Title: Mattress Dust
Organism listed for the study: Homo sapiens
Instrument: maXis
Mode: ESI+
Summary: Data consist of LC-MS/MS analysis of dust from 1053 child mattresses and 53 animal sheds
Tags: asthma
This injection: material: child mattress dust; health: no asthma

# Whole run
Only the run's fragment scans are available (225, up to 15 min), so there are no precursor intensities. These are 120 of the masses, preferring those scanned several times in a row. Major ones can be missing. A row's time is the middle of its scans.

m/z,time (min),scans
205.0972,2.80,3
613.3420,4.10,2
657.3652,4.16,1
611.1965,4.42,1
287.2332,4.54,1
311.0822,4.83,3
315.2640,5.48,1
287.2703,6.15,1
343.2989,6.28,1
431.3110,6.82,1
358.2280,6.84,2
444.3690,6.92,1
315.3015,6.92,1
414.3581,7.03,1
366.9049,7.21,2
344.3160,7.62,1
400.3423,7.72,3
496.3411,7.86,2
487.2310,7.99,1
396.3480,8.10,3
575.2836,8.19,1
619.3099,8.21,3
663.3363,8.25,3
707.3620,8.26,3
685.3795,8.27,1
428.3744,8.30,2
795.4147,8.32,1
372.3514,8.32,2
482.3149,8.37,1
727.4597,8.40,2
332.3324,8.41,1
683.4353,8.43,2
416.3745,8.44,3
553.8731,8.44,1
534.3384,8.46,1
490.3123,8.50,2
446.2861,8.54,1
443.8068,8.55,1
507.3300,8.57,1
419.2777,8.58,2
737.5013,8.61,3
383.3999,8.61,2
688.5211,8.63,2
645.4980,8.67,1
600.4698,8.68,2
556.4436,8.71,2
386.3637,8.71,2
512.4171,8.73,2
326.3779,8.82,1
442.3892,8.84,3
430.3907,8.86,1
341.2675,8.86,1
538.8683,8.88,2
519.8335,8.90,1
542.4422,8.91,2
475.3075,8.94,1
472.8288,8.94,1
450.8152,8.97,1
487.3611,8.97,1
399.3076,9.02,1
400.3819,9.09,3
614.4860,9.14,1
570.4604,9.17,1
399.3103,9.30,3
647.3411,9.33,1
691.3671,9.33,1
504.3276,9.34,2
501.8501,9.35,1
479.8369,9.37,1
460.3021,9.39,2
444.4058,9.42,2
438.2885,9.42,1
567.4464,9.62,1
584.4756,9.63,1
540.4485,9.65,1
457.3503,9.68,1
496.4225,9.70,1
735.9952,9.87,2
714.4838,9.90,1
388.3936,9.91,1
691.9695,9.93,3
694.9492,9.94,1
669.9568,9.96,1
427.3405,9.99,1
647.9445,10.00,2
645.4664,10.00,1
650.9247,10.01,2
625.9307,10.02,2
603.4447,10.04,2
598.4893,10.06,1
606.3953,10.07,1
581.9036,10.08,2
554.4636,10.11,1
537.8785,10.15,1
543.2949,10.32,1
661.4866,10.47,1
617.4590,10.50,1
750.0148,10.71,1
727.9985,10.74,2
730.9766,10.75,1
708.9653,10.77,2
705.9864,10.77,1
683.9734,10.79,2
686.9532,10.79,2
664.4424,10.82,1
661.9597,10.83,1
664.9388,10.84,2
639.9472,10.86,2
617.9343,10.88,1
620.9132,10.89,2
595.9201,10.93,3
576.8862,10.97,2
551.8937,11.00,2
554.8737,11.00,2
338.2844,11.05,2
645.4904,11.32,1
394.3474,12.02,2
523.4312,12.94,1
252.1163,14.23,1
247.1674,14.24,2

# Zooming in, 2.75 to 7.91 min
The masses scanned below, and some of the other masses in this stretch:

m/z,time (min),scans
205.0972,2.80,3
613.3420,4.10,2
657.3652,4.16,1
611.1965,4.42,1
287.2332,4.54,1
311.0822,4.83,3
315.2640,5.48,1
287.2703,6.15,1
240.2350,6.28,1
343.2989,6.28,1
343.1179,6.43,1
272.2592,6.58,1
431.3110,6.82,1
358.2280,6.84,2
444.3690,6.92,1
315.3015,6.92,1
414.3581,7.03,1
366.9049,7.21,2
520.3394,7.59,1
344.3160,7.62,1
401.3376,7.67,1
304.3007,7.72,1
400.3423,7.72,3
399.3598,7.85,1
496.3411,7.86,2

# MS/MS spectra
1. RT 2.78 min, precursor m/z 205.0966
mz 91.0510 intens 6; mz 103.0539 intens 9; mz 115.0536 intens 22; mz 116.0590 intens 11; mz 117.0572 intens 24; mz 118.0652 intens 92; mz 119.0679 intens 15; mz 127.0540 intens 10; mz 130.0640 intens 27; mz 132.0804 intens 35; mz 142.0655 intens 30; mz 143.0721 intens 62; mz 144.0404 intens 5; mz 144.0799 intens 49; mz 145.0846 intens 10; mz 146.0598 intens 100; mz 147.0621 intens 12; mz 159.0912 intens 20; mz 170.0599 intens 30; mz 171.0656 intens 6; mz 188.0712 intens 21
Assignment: [M+H]+ of Tryptophan (C11H12N2O2); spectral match. NC(Cc1c[nH]c2ccccc12)C(=O)O.
Peak formulas, by exact mass: m/z 188.0712 C11H10NO2+ loss of NH3; m/z 170.0599 C11H8NO+ loss of H2O + NH3; m/z 159.0912 C10H11N2+ tryptophan immonium; m/z 146.0598 C9H8NO+ loss of C2H5NO; m/z 144.0799 C10H10N+ loss of CH3NO2; m/z 142.0655 C10H8N+ loss of CH5NO2; m/z 132.0804 C9H10N+ from *Cc1c[nH]c2ccccc12; m/z 130.0640 C9H8N+ indolylmethyl (quinolinium); m/z 127.0540 C10H7+ loss of CH6N2O2; m/z 118.0652 C8H8N+ from *c1c[nH]c2ccccc12; m/z 115.0536 C9H7+ loss of C2H6N2O2; m/z 91.0510 C2H7N2O2+

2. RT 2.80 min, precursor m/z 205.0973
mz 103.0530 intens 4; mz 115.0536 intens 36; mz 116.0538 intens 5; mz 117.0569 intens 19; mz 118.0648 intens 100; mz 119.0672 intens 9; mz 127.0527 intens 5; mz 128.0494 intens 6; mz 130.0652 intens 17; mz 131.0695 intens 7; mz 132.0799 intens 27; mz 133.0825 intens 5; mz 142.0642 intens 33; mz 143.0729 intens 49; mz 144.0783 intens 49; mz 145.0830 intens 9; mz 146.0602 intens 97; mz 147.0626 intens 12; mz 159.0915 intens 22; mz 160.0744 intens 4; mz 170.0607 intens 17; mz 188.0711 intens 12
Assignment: C11H12N2O2, seen as [M+H]+. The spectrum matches Tryptophan, NC(Cc1c[nH]c2ccccc12)C(=O)O (MSI level 2).
Peak formulas, by exact mass: m/z 188.0711 C11H10NO2+ loss of NH3; m/z 170.0607 C11H8NO+ loss of H2O + NH3; m/z 159.0915 C10H11N2+ tryptophan immonium; m/z 146.0602 C9H8NO+ loss of C2H5NO; m/z 142.0642 C10H8N+ loss of CH5NO2; m/z 132.0799 C9H10N+ from *Cc1c[nH]c2ccccc12; m/z 130.0652 C9H8N+ indolylmethyl (quinolinium); m/z 127.0527 C10H7+ loss of CH6N2O2; m/z 118.0648 C8H8N+ from *c1c[nH]c2ccccc12; m/z 115.0536 C9H7+ loss of C2H6N2O2

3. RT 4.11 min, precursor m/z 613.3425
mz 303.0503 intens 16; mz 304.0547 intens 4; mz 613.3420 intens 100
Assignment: The ion is C26H54NaO14+. Another ion of the same compound would help confirm this.

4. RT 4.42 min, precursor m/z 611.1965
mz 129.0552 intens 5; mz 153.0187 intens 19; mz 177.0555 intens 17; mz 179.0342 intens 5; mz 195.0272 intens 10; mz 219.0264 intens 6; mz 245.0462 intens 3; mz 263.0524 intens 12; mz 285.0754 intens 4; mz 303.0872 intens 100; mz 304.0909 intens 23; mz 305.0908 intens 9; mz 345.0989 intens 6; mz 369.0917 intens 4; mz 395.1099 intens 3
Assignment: Tentatively Hesperidin, COc1ccc(C2CC(=O)c3c(O)cc(OC4OC(COC5OC(C)C(O)C(O)C5O)C(O)C(O)C4O)cc3O2)cc1O or a related isomer (C28H34O15, [M+H]+).
Peak formulas, by exact mass: m/z 303.0872 C16H15O6+; m/z 285.0754 C16H13O5+; m/z 263.0524 C13H11O6+; m/z 219.0264 C11H7O5+; m/z 195.0272 C9H7O5+; m/z 179.0342 C9H7O4+; m/z 177.0555 C10H9O3+; m/z 153.0187 C7H5O4+; m/z 129.0552 C6H9O3+

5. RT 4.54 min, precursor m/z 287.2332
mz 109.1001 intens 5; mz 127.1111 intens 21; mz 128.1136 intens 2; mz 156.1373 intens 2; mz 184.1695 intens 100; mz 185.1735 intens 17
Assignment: [M+H]+ of C15H30N2O3, probably carboxymethyl-dimethyl-[3-(octanoylamino)propyl]azanium, CCCCCCCC(=O)NCCC[N+](C)(C)CC(=O)[O-].
Structure candidates for C15H30N2O3 [M+H]+, most likely first: carboxymethyl-dimethyl-[3-(octanoylamino)propyl]azanium, CCCCCCCC(=O)NCCC[N+](C)(C)CC(=O)[O-] 0.82; not listed 0.18
Peak formulas, by exact mass: m/z 184.1695 C11H22NO+ from *CCCNC(=O)CCCCCCC; m/z 127.1111 C8H15O+ from *C(=O)CCCCCCC; m/z 109.1001 C8H13+

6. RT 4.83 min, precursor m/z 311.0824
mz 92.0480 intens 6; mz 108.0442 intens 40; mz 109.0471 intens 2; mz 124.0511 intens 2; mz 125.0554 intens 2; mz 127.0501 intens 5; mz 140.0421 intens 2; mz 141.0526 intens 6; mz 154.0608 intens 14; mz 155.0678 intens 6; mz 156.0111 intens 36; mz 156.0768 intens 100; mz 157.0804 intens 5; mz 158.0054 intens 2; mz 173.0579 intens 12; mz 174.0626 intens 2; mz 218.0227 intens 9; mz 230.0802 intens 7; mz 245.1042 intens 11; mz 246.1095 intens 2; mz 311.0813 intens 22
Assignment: [M+H]+ of C12H14N4O4S, probably Sulfadimethoxine, COc1cc(NS(=O)(=O)c2ccc(N)cc2)nc(OC)n1.
Structure candidates for C12H14N4O4S [M+H]+, most likely first: Sulfadimethoxine, COc1cc(NS(=O)(=O)c2ccc(N)cc2)nc(OC)n1 0.78; sulphamoprine, COc1cc(OC)nc(NS(=O)(=O)c2ccc(N)cc2)n1 0.09; Sulfadoxine, COc1ncnc(NS(=O)(=O)c2ccc(N)cc2)c1OC 0.05; not listed 0.08
Peak formulas, by exact mass: m/z 311.0813 C12H15N4O4S+ (precursor); m/z 245.1042 C12H13N4O2+ loss of H2O2S; m/z 218.0227 C6H8N3O4S+ from *S(=O)(=O)Nc1cc(OC)nc(OC)n1; m/z 156.0768 C6H10N3O2+ from *Nc1cc(OC)nc(OC)n1; m/z 156.0111 C6H6NO2S+ from *S(=O)(=O)c1ccc(N)cc1; m/z 154.0608 C6H8N3O2+ from *Nc1cc(OC)nc(OC)n1; m/z 127.0501 C5H7N2O2+; m/z 108.0442 C6H6NO+; m/z 92.0480 C6H6N+ from *c1ccc(N)cc1

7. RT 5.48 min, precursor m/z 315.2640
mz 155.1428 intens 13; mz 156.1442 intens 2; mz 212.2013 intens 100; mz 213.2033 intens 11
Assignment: Tentatively 2-[3-(decanoylamino)propyl-dimethylazaniumyl]acetate, CCCCCCCCCC(=O)NCCC[N+](C)(C)CC(=O)[O-] (C17H34N2O3, [M+H]+).
Structure candidates for C17H34N2O3 [M+H]+, most likely first: 2-[3-(decanoylamino)propyl-dimethylazaniumyl]acetate, CCCCCCCCCC(=O)NCCC[N+](C)(C)CC(=O)[O-] 0.54; not listed 0.46
Peak formulas, by exact mass: m/z 212.2013 C13H26NO+; m/z 155.1428 C10H19O+

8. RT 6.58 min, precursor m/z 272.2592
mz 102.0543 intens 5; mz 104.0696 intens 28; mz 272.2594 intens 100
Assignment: The ion is C16H34NO2+.
Peak formulas, by exact mass: m/z 272.2594 C16H34NO2+ (precursor); m/z 104.0696 C4H10NO2+; m/z 102.0543 C4H8NO2+

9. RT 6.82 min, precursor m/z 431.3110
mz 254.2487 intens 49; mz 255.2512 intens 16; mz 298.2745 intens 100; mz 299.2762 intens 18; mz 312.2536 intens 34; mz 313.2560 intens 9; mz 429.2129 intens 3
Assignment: Tentatively CCCCCCCCCCCCCC(=O)N(CCO)CCN(CC(=O)O)CC(=O)O or a related isomer (C22H42N2O6, [M+H]+).
Peak formulas, by exact mass: m/z 312.2536 C18H34NO3+; m/z 298.2745 C18H36NO2+; m/z 254.2487 C16H32NO+

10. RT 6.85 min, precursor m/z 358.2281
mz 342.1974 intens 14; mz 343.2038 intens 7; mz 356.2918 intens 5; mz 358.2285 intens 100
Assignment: The ion is C24H28N3+.
Peak formulas, by exact mass: m/z 358.2285 C24H28N3+ (precursor); m/z 342.1974 C23H24N3+ loss of CH4

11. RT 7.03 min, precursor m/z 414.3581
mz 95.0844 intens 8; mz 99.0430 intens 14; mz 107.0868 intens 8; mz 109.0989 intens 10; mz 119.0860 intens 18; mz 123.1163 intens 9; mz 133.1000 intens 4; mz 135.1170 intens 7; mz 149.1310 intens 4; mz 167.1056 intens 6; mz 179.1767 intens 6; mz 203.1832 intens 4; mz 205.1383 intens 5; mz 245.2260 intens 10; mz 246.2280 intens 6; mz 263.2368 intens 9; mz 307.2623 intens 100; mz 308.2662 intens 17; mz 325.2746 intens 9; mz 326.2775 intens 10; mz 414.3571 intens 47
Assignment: Ion formula probably C24H48NO4+. Some main peaks are unassigned, so the spectrum may be mixed.

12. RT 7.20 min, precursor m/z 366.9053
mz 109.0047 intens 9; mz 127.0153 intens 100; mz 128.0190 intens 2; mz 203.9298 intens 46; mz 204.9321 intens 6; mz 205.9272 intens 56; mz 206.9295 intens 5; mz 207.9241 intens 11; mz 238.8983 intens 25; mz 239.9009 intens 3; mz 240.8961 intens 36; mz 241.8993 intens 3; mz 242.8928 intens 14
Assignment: Reads as inorganic or metal-containing ion.

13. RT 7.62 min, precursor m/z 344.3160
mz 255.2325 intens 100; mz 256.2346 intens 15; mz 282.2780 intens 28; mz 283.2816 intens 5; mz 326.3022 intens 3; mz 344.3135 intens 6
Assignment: Ion formula probably C20H42NO3+.
Peak formulas, by exact mass: m/z 344.3135 C20H42NO3+ (precursor); m/z 282.2780 C18H36NO+ loss of C2H6O2; m/z 255.2325 C16H31O2+ loss of C4H11NO

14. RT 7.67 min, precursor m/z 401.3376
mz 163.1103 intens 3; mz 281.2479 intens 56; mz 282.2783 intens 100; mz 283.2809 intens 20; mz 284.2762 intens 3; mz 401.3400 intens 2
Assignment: Tentatively CCCCCCCCCCCCCCCC(=O)NCCN(CCO)CC(=O)O or a related isomer (C22H44N2O4, [M+H]+).
Peak formulas, by exact mass: m/z 401.3400 C22H45N2O4+ (precursor); m/z 282.2783 C18H36NO+; m/z 281.2479 C18H33O2+

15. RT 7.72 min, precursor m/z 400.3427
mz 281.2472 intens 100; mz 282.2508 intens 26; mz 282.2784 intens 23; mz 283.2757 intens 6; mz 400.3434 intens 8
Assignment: Likely formula C23H46NO4 ([M]+, ion C23H46NO4+).
Structure candidates for C23H46NO4 [M]+, most likely first: CCCCCCC=CCCCCCCCC(=O)OCC[N+](C)(CCO)CCO 0.25; 2-[(3S)-3-acetyloxyhexadecanoyl]oxyethyl-trimethylazanium, CCCCCCCCCCCCCC(CC(=O)OCC[N+](C)(C)C)OC(C)=O 0.09; not listed 0.66
Peak formulas, by exact mass: m/z 400.3434 C23H46NO4+ (precursor); m/z 282.2784 C18H36NO+; m/z 281.2472 C18H33O2+

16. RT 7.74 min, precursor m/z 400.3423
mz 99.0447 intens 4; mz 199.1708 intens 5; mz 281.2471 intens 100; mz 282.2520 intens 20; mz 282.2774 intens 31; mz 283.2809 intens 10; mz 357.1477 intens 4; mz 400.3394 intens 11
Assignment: Likely formula C23H46NO4 ([M]+, ion C23H46NO4+).
Structure candidates for C23H46NO4 [M]+, most likely first: CCCCCCC=CCCCCCCCC(=O)OCC[N+](C)(CCO)CCO 0.25; 2-[(3S)-3-acetyloxyhexadecanoyl]oxyethyl-trimethylazanium, CCCCCCCCCCCCCC(CC(=O)OCC[N+](C)(C)C)OC(C)=O 0.09; not listed 0.66
Peak formulas, by exact mass: m/z 400.3394 C23H46NO4+ (precursor); m/z 282.2774 C18H36NO+; m/z 281.2471 C18H33O2+; m/z 199.1708 C12H23O2+

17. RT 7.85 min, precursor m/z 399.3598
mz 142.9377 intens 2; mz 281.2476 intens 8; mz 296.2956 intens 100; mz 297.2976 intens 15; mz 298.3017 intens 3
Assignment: [M+H]+ of C23H46N2O3; probably pendecamaine, CCCCCCCCCCCCCCCC(=O)NCCC[N+](C)(C)CC(=O)[O-] or a near isomer. Class: Carboxylic acids and derivatives.
Peak formulas, by exact mass: m/z 296.2956 C19H38NO+; m/z 281.2476 C18H33O2+

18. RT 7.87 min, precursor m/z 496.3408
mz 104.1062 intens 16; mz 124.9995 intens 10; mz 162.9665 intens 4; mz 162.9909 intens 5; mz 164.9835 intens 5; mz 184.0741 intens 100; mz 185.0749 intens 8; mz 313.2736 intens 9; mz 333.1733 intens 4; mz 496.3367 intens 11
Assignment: Level 3: LPC 16:0 | C24H50NO7P | [M+H]+.
Peak formulas, by exact mass: m/z 496.3367 C24H51NO7P+ (precursor); m/z 313.2736 C19H37O3+; m/z 124.9995 C2H6O4P+; m/z 104.1062 C5H14NO+

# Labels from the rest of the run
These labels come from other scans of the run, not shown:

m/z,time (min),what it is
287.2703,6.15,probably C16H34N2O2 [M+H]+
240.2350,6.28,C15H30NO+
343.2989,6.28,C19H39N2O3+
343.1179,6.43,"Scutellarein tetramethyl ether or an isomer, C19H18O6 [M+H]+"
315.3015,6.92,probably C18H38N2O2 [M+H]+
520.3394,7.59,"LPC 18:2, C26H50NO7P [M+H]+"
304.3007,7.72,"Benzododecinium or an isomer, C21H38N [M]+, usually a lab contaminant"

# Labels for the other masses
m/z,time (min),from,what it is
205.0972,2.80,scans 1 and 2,"putatively Tryptophan, C11H12N2O2 [M+H]+"
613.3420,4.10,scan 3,probably C26H54NaO14+
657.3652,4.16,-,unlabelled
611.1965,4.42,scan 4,"tentatively Hesperidin or an isomer, C28H34O15 [M+H]+"
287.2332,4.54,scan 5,"likely carboxymethyl-dimethyl-[3-(octanoylamino)propyl]azanium, C15H30N2O3 [M+H]+, usually a lab contaminant"
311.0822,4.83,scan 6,"likely Sulfadimethoxine, C12H14N4O4S [M+H]+, often an added standard"
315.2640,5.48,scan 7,"tentatively 2-[3-(decanoylamino)propyl-dimethylazaniumyl]acetate, C17H34N2O3 [M+H]+, usually a lab contaminant"
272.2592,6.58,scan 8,C16H34NO2+
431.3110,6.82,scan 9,"tentatively CCCCCCCCCCCCCC(=O)N(CCO)CCN(CC(=O)O)CC(=O)O or an isomer, C22H42N2O6 [M+H]+, usually a lab contaminant"
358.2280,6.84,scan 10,C24H28N3+
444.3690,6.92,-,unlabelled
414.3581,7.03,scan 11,tentatively C24H48NO4+ (the spectrum may be mixed)
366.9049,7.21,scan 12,probably an inorganic or metal-containing ion
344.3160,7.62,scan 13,tentatively C20H42NO3+
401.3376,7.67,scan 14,"tentatively CCCCCCCCCCCCCCCC(=O)NCCN(CCO)CC(=O)O or an isomer, C22H44N2O4 [M+H]+, usually a lab contaminant"
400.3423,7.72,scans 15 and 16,probably C23H46NO4 [M]+
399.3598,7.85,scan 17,"likely pendecamaine or an isomer, C23H46N2O3 [M+H]+, usually a lab contaminant"
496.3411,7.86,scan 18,"LPC 16:0, C24H50NO7P [M+H]+"